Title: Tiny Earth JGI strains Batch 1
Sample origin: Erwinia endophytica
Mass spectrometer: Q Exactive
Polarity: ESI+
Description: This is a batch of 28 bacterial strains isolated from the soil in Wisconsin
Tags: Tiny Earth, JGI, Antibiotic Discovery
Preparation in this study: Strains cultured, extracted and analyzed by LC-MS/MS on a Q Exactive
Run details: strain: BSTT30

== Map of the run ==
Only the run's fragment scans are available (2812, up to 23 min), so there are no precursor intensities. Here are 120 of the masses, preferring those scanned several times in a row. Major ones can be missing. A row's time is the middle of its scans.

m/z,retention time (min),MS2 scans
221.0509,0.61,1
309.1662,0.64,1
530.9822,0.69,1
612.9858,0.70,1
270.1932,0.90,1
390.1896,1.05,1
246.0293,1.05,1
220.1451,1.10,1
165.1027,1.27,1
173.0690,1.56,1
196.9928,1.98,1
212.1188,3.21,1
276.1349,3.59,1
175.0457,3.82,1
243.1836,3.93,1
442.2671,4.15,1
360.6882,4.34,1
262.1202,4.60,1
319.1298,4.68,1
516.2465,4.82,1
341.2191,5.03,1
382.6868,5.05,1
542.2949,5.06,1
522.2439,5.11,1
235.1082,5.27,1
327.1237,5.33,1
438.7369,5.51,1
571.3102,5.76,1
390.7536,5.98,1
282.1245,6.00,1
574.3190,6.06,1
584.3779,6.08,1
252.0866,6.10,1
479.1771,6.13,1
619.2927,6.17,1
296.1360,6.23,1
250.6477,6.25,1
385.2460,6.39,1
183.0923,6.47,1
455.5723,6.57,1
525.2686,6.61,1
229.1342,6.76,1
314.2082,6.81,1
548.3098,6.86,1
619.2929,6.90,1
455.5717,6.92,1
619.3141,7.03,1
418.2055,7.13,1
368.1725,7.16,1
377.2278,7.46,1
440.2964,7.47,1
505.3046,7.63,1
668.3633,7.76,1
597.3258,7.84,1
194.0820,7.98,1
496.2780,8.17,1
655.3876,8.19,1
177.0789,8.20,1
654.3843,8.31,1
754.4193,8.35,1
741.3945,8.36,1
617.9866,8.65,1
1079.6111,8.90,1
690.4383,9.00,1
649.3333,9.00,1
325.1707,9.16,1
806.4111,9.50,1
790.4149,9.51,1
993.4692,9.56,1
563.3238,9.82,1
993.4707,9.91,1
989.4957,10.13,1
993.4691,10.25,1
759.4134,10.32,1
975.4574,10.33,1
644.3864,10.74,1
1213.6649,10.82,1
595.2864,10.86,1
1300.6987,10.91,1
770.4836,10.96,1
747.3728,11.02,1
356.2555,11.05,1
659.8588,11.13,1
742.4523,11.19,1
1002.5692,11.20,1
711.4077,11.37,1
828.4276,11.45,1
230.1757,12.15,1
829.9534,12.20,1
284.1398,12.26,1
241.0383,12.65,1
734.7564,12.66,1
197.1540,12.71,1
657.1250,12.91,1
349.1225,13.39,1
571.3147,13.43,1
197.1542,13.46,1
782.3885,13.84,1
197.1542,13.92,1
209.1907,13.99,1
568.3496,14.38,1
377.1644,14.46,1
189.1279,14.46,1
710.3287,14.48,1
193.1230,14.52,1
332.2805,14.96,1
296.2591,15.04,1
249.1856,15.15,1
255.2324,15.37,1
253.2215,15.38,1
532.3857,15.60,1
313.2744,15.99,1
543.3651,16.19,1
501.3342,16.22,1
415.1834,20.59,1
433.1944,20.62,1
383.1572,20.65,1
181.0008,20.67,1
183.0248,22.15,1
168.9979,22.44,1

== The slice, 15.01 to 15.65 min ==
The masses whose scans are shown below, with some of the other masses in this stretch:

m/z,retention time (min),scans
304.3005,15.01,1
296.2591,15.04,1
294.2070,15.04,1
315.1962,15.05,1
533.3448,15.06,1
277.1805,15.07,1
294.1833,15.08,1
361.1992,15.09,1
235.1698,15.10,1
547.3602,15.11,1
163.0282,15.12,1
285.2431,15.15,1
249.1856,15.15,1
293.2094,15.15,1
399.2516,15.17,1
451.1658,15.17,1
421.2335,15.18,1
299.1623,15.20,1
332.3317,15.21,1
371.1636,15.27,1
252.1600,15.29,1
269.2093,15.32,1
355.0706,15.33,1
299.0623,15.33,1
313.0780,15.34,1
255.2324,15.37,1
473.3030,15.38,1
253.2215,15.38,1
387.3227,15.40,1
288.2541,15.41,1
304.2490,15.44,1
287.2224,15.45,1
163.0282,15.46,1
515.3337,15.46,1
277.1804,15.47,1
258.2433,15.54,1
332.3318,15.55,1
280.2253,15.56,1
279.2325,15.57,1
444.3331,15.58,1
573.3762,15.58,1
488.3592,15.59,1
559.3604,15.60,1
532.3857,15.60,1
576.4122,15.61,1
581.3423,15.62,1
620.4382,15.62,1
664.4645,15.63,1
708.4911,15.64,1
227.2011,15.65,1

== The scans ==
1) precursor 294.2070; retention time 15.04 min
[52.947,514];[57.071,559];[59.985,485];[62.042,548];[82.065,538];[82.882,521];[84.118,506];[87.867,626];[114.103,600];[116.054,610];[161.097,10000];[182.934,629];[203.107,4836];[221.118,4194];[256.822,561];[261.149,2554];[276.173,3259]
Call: Tentative composition C17H28NO3+. Estimated probability 0.75.
Annotated peaks:
- 276.173 = C17H24O3+•
- 221.118 = C13H17O3+
- 161.097 = C11H13O+
- 82.065 = C5H8N+
- 57.071 = C4H9+

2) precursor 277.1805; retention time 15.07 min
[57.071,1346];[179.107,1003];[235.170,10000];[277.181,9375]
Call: [M+H]+ of C17H24O3; a weak lead is (2,6-ditert-butyl-4-formylphenyl) acetate, CC(=O)Oc1c(C(C)(C)C)cc(C=O)cc1C(C)(C)C or something close to it. Estimated probability 0.51.
Annotated peaks:
- 277.181 = C17H25O3+ precursor
- 235.170 = C15H23O2+
- 179.107 = C11H15O2+
- 57.071 = C4H9+
Possible structures for C17H24O3 [M+H]+ (probability):
- (2,6-ditert-butyl-4-formylphenyl) acetate, CC(=O)Oc1c(C(C)(C)C)cc(C=O)cc1C(C)(C)C, p=0.35
- (2,4-ditert-butyl-6-formylphenyl) acetate, CC(=O)Oc1c(C=O)cc(C(C)(C)C)cc1C(C)(C)C, p=0.05
- (3,6-ditert-butyl-2-formylphenyl) acetate, CC(=O)Oc1c(C(C)(C)C)ccc(C(C)(C)C)c1C=O, p=0.03
- CC(=O)OC=C1C=C(C(C)(C)C)C(=O)C(C(C)(C)C)=C1, p=0.03
- none of these, p=0.54

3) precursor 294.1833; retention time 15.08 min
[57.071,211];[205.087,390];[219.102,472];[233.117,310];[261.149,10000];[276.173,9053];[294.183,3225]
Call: Neutral losses: H2O to 276.173. Formula candidates: C14H29ClNO3+, score 0.09.

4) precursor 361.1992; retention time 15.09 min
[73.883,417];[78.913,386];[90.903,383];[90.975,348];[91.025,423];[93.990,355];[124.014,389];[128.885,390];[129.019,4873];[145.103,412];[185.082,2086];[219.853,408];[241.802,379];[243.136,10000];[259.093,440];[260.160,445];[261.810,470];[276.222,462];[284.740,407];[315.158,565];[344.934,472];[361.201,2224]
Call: Tentative composition C19H30NaO5+. Another ion of the same compound would help confirm this. Estimated probability 0.85.
Annotated peaks:
- 361.201 = C19H30NaO5+ precursor
- 315.158 = C17H24NaO4+
- 243.136 = C14H20NaO2+
- 185.082 = C9H13O4+
- 129.019 = C5H5O4+

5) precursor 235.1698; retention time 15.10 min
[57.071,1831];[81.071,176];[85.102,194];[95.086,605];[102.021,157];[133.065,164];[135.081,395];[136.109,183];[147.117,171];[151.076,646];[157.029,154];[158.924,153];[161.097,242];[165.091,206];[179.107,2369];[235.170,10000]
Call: [M+H]+ of C15H22O2, probably 3,5-Ditert-butyl-4-hydroxybenzaldehyde, CC(C)(C)c1cc(C=O)cc(C(C)(C)C)c1O. Estimated probability 0.82.
Annotated peaks:
- 235.170 = C15H23O2+ precursor
- 179.107 = C11H15O2+ from *c1cc(C=O)cc(C(C)(C)C)c1O
- 165.091 = C10H13O2+
- 161.097 = C11H13O+
- 151.076 = C9H11O2+
- 147.117 = C11H15+
- 135.081 = C9H11O+
- 133.065 = C9H9O+
- 95.086 = C7H11+
- 85.102 = C6H13+
- 81.071 = C6H9+
- 57.071 = C4H9+ from *C(C)(C)C
Possible structures for C15H22O2 [M+H]+ (probability):
- 3,5-Ditert-butyl-4-hydroxybenzaldehyde, CC(C)(C)c1cc(C=O)cc(C(C)(C)C)c1O, p=0.82
- 3,5-Di-tert-butylsalicylaldehyde, CC(C)(C)c1cc(C=O)c(O)c(C(C)(C)C)c1, p=0.06
- none of these, p=0.12

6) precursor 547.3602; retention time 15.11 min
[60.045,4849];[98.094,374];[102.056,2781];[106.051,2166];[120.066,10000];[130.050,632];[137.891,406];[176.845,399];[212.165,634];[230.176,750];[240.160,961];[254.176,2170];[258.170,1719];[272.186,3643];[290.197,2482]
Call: Tentative composition C27H51N2O9+. Estimated probability 0.79.
Annotated peaks:
- 290.197 = C14H28NO5+
- 272.186 = C14H26NO4+
- 258.170 = C13H24NO4+
- 254.176 = C14H24NO3+
- 240.160 = C13H22NO3+
- 230.176 = C12H24NO3+
- 212.165 = C12H22NO2+
- 130.050 = C5H8NO3+
- 120.066 = C4H10NO3+
- 106.051 = C3H8NO3+
- 102.056 = C4H8NO2+
- 60.045 = C2H6NO+

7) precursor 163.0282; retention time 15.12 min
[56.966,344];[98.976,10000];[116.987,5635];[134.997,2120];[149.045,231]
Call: Reads as inorganic or metal-containing ion. Estimated probability 0.80.

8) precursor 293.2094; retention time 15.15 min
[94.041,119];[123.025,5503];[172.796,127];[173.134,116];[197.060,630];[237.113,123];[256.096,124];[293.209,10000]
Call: The ion is C16H30NaO3+. Another ion of the same compound would help confirm this.

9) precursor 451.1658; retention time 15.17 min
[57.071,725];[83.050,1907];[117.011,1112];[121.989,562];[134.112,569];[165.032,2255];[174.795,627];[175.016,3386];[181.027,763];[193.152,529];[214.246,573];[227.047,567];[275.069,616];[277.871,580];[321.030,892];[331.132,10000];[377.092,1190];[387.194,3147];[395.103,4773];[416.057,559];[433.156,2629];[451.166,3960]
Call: Neutral losses: H2O to 433.156, C4H8 to 395.103. By mass alone: 83.050 C5H7O+. Formula candidates: C24H29NaO5P+, score 0.19.

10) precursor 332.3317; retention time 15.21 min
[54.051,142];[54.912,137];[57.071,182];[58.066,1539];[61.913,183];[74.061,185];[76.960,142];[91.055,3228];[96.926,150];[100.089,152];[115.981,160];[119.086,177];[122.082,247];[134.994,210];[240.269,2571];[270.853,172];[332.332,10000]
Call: Benzyl-dimethyl-tetradecylammonium, CCCCCCCCCCCCCC[N+](C)(C)Cc1ccccc1 or a close isomer (C23H42N, [M]+). Estimated probability 0.93. Likely class: Benzene and substituted derivatives.
Annotated peaks:
- 332.332 = C23H42N+ precursor
- 240.269 = C16H34N+
- 119.086 = C9H11+
- 91.055 = C7H7+
- 58.066 = C3H8N+
- 57.071 = C4H9+

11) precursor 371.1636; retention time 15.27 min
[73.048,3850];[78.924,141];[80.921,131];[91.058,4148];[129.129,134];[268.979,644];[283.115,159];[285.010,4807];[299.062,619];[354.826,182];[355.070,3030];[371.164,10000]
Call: Reads as siloxane background ion. Estimated probability 0.95.

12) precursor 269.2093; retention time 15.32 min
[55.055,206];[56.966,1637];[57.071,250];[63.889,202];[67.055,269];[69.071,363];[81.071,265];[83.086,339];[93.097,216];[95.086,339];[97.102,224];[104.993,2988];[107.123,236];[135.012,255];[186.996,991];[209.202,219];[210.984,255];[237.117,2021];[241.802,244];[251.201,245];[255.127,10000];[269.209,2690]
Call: The ion is C14H30NaO3+. Another ion of the same compound would help confirm this. Much of the strong signal is not assigned to this ion.

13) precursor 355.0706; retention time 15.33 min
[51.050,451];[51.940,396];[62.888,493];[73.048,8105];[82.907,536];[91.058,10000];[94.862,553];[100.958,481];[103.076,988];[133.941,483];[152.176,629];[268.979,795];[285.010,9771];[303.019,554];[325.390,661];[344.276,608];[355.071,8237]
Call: Reads as siloxane background ion. Estimated probability 0.95.

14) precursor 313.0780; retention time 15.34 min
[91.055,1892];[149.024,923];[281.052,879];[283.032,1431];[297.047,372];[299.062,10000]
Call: Reads as siloxane background ion. Estimated probability 0.95.

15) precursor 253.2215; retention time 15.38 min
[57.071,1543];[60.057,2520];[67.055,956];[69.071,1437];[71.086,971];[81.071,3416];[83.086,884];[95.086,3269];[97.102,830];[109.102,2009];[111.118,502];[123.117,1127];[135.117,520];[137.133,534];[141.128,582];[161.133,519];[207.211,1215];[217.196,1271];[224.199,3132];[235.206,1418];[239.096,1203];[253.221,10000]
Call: No confident match or formula.

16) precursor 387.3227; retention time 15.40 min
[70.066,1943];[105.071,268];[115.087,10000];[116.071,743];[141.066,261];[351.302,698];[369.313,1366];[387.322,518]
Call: Likely 3-hydroxyhexadecanoyl ornithine, CCCCCCCCCCCCCC(O)CC(=O)NC(CCCN)C(=O)O or a close isomer (C21H42N2O4, [M+H]+). Estimated probability 0.72. Likely class: Carboxylic acids and derivatives.
Annotated peaks:
- 387.322 = C21H43N2O4+ precursor
- 369.313 = C21H41N2O3+
- 351.302 = C21H39N2O2+
- 116.071 = C5H10NO2+
- 115.087 = C5H11N2O+
- 70.066 = C4H8N+
Possible structures for C21H42N2O4 [M+H]+ (probability):
- 3-hydroxyhexadecanoyl ornithine, CCCCCCCCCCCCCC(O)CC(=O)NC(CCCN)C(=O)O, p=0.38
- none of these, p=0.62

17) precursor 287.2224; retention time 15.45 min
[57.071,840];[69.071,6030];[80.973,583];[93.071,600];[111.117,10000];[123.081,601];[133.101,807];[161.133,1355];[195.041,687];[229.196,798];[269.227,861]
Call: [M+H]+ of C16H30O4, probably 2,2,4-Trimethyl-1,3-pentadienol diisobutyrate, CC(C)C(=O)OCC(C)(C)C(OC(=O)C(C)C)C(C)C. Estimated probability 0.88. Likely class: Carboxylic acids and derivatives.
Annotated peaks:
- 133.101 = C10H13+
- 123.081 = C8H11O+
- 111.117 = C8H15+
- 93.071 = C7H9+
- 69.071 = C5H9+
- 57.071 = C4H9+
Possible structures for C16H30O4 [M+H]+ (probability):
- 2,2,4-Trimethyl-1,3-pentadienol diisobutyrate, CC(C)C(=O)OCC(C)(C)C(OC(=O)C(C)C)C(C)C, p=0.88
- none of these, p=0.12

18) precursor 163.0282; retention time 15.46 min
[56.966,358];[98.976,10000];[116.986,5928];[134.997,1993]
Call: Reads as inorganic or metal-containing ion. Estimated probability 0.80.

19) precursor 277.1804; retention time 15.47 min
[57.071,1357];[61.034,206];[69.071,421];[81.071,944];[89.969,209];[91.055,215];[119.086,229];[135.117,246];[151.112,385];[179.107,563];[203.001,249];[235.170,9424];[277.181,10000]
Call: [M+H]+ of C17H24O3; a weak lead is (2,6-ditert-butyl-4-formylphenyl) acetate, CC(=O)Oc1c(C(C)(C)C)cc(C=O)cc1C(C)(C)C or something close to it. Estimated probability 0.50.
Annotated peaks:
- 277.181 = C17H25O3+ precursor
- 235.170 = C15H23O2+
- 179.107 = C11H15O2+
- 151.112 = C10H15O+
- 81.071 = C6H9+
- 69.071 = C5H9+
- 57.071 = C4H9+
Possible structures for C17H24O3 [M+H]+ (probability):
- (2,6-ditert-butyl-4-formylphenyl) acetate, CC(=O)Oc1c(C(C)(C)C)cc(C=O)cc1C(C)(C)C, p=0.34
- (2,4-ditert-butyl-6-formylphenyl) acetate, CC(=O)Oc1c(C=O)cc(C(C)(C)C)cc1C(C)(C)C, p=0.05
- (3,6-ditert-butyl-2-formylphenyl) acetate, CC(=O)Oc1c(C(C)(C)C)ccc(C(C)(C)C)c1C=O, p=0.03
- CC(=O)OC=C1C=C(C(C)(C)C)C(=O)C(C(C)(C)C)=C1, p=0.03
- none of these, p=0.55

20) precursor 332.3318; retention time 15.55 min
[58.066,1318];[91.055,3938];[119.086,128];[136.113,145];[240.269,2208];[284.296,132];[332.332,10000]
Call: Benzyl-dimethyl-tetradecylammonium, CCCCCCCCCCCCCC[N+](C)(C)Cc1ccccc1 or a close isomer (C23H42N, [M]+). Estimated probability 0.96. Likely class: Benzene and substituted derivatives.
Annotated peaks:
- 332.332 = C23H42N+ precursor
- 240.269 = C16H34N+
- 91.055 = C7H7+
- 58.066 = C3H8N+

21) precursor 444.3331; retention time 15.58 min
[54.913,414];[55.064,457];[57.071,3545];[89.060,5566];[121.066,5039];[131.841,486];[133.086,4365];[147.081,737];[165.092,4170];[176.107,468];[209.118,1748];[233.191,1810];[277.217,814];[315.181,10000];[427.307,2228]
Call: [M+NH4]+ of C24H42O6, probably CC(C)(C)CC(C)(C)c1ccc(OCCOCCOCCOCCOCCO)cc1. Estimated probability 0.77. Likely class: Benzene and substituted derivatives.
Annotated peaks:
- 427.307 = C24H43O6+
- 315.181 = C16H27O6+ from *c1ccc(OCCOCCOCCOCCOCCO)cc1
- 233.191 = C16H25O+ from *CCOc1ccc(C(C)(C)CC(C)(C)C)cc1
- 209.118 = C12H17O3+
- 176.107 = C11H14NO+
- 165.092 = C10H13O2+
- 147.081 = C10H11O+
- 121.066 = C8H9O+
- 57.071 = C4H9+ from *C(C)(C)C
Possible structures for C24H42O6 [M+NH4]+ (probability):
- CC(C)(C)CC(C)(C)c1ccc(OCCOCCOCCOCCOCCO)cc1, p=0.77
- none of these, p=0.23

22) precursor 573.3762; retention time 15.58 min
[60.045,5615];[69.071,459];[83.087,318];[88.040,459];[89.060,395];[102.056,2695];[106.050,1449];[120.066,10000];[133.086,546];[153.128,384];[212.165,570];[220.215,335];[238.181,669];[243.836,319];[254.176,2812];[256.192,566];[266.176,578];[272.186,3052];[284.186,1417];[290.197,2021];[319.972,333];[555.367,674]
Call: C29H53N2O9+; most likely C29H52N2O9 as [M+H]+. No structure assigned. Estimated probability 0.97.
Annotated peaks:
- 555.367 = C29H51N2O8+
- 290.197 = C14H28NO5+
- 284.186 = C15H26NO4+
- 272.186 = C14H26NO4+
- 266.176 = C15H24NO3+
- 256.192 = C14H26NO3+
- 254.176 = C14H24NO3+
- 238.181 = C14H24NO2+
- 212.165 = C12H22NO2+
- 133.086 = C6H13O3+
- 120.066 = C4H10NO3+
- 106.050 = C3H8NO3+
- 102.056 = C4H8NO2+
- 88.040 = C3H6NO2+
- 69.071 = C5H9+
- 60.045 = C2H6NO+

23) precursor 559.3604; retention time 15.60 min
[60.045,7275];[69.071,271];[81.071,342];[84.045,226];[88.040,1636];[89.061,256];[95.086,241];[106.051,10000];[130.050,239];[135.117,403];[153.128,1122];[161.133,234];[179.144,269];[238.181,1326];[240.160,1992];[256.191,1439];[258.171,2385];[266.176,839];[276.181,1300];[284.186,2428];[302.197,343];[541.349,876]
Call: C28H51N2O9+; most likely C28H50N2O9 as [M+H]+. No structure assigned. Estimated probability 0.98.
Annotated peaks:
- 541.349 = C28H49N2O8+
- 284.186 = C15H26NO4+
- 276.181 = C13H26NO5+
- 266.176 = C15H24NO3+
- 258.171 = C13H24NO4+
- 256.191 = C14H26NO3+
- 240.160 = C13H22NO3+
- 238.181 = C14H24NO2+
- 153.128 = C10H17O+
- 135.117 = C10H15+
- 106.051 = C3H8NO3+
- 88.040 = C3H6NO2+
- 60.045 = C2H6NO+
Possible structures for C28H50N2O9 [M+H]+ (probability):
- CCCCCCCCCC(=O)CC(=O)NC(CO)C(=O)OC(CCCCCCC)CC(=O)NC(CO)C(=O)O (in silico), p=0.07
- CCCCCCC=CCC(CC(=O)NC(CO)C(=O)O)OC(=O)C(CO)NC(=O)CC(O)CCCCCCC (in silico), p=0.04
- none of these, p=0.89

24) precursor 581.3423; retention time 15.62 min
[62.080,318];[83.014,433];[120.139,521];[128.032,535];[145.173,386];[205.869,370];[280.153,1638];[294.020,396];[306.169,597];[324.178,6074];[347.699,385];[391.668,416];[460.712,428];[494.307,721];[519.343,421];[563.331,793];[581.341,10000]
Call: Comes out with scan 23, and together they fit one molecule, C28H50N2O9, as [M+H]+ there and [M+Na]+ here. That would make the ion C28H50N2NaO9+.
Annotated peaks:
- 581.341 = C28H50N2NaO9+ precursor
- 563.331 = C28H48N2NaO8+
- 519.343 = C27H48N2NaO6+
- 324.178 = C15H27NNaO5+
- 306.169 = C15H25NNaO4+
- 280.153 = C13H23NNaO4+
- 128.032 = C3H7NNaO3+
- 83.014 = C4H3O2+

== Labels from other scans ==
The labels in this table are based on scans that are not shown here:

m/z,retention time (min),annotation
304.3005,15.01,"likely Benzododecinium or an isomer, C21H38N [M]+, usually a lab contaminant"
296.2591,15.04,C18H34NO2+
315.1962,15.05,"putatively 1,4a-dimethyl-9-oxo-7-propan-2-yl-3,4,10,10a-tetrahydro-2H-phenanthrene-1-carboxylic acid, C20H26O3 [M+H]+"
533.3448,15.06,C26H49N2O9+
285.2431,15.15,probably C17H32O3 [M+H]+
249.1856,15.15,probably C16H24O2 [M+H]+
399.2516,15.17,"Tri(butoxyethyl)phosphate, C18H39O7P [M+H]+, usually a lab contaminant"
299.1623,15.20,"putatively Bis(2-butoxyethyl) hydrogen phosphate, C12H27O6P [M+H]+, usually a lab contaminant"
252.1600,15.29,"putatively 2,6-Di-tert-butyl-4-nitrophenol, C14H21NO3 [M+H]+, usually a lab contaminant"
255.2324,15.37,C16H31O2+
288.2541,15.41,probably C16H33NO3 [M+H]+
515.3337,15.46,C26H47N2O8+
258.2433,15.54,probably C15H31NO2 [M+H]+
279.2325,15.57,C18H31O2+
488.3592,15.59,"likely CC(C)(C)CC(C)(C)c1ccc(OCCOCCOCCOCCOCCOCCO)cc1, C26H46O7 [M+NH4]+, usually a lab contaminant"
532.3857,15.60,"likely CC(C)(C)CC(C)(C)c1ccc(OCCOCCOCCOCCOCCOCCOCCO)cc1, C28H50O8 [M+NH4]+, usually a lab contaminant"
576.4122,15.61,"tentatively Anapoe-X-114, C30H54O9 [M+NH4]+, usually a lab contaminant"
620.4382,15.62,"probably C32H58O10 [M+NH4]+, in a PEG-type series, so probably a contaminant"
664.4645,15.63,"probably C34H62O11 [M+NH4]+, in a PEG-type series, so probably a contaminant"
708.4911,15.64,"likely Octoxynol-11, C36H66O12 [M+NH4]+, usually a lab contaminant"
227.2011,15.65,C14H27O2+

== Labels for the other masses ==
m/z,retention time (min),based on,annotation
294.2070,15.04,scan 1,tentatively C17H28NO3+
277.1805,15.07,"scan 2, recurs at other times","tentatively (2,6-ditert-butyl-4-formylphenyl) acetate or an isomer, C17H24O3 [M+H]+, usually a lab contaminant (perhaps background, or a peak's tail)"
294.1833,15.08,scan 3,no label
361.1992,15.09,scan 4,tentatively C19H30NaO5+
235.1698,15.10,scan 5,"likely 3,5-Ditert-butyl-4-hydroxybenzaldehyde, C15H22O2 [M+H]+, usually a lab contaminant"
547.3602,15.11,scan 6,tentatively C27H51N2O9+
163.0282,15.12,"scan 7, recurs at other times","probably an inorganic or metal-containing ion (perhaps background, or a peak's tail)"
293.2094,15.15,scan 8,probably C16H30NaO3+
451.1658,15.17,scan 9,no label
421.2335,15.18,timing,"probably [M+Na]+ of the molecule that gives 399.2516 (Tri(butoxyethyl)phosphate), usually a lab contaminant"
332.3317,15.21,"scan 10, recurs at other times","Benzyl-dimethyl-tetradecylammonium or an isomer, C23H42N [M]+, usually a lab contaminant (perhaps background, or a peak's tail)"
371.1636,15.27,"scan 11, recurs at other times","probably a siloxane background ion (perhaps background, or a peak's tail)"
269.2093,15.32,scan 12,probably C14H30NaO3+ (the spectrum may be mixed)
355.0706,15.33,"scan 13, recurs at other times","probably a siloxane background ion (perhaps background, or a peak's tail)"
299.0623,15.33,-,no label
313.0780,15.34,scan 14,probably a siloxane background ion
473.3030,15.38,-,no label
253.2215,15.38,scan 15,no label
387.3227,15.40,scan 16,"likely 3-hydroxyhexadecanoyl ornithine or an isomer, C21H42N2O4 [M+H]+"
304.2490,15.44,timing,"probably [M+NH4]+ of the molecule that gives 287.2224 (C16H30O4), usually a lab contaminant"
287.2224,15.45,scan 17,"likely 2,2,4-Trimethyl-1,3-pentadienol diisobutyrate, C16H30O4 [M+H]+, usually a lab contaminant"
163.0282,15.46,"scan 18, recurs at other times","probably an inorganic or metal-containing ion (perhaps background, or a peak's tail)"
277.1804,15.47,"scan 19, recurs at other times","tentatively (2,6-ditert-butyl-4-formylphenyl) acetate or an isomer, C17H24O3 [M+H]+, usually a lab contaminant (perhaps background, or a peak's tail)"
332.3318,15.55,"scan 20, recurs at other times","Benzyl-dimethyl-tetradecylammonium or an isomer, C23H42N [M]+, usually a lab contaminant (perhaps background, or a peak's tail)"
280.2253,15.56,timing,probably [M+Na]+ of the molecule that gives 258.2433 (C15H31NO2)
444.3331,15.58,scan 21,"likely CC(C)(C)CC(C)(C)c1ccc(OCCOCCOCCOCCOCCO)cc1, C24H42O6 [M+NH4]+, usually a lab contaminant"
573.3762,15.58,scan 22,probably C29H52N2O9 [M+H]+
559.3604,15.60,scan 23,probably C28H50N2O9 [M+H]+
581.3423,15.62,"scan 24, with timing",probably [M+Na]+ of the molecule that gives 559.3604 (C28H50N2O9)

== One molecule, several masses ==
- At 15.17 min, 2 masses probably come from one molecule, Tri(butoxyethyl)phosphate (C18H39O7P), usually a lab contaminant: 399.2516 [M+H]+ and 421.2335 [M+Na]+.
- At 15.45 min, 2 masses probably come from one molecule, likely 2,2,4-Trimethyl-1,3-pentadienol diisobutyrate (C16H30O4), usually a lab contaminant: 287.2224 [M+H]+ and 304.2490 [M+NH4]+.
- At 15.54 min, 2 masses probably come from one molecule, C15H31NO2: 258.2433 [M+H]+ and 280.2253 [M+Na]+.
- At 15.60 min, 2 masses probably come from one molecule, C28H50N2O9: 559.3604 [M+H]+ and 581.3423 [M+Na]+.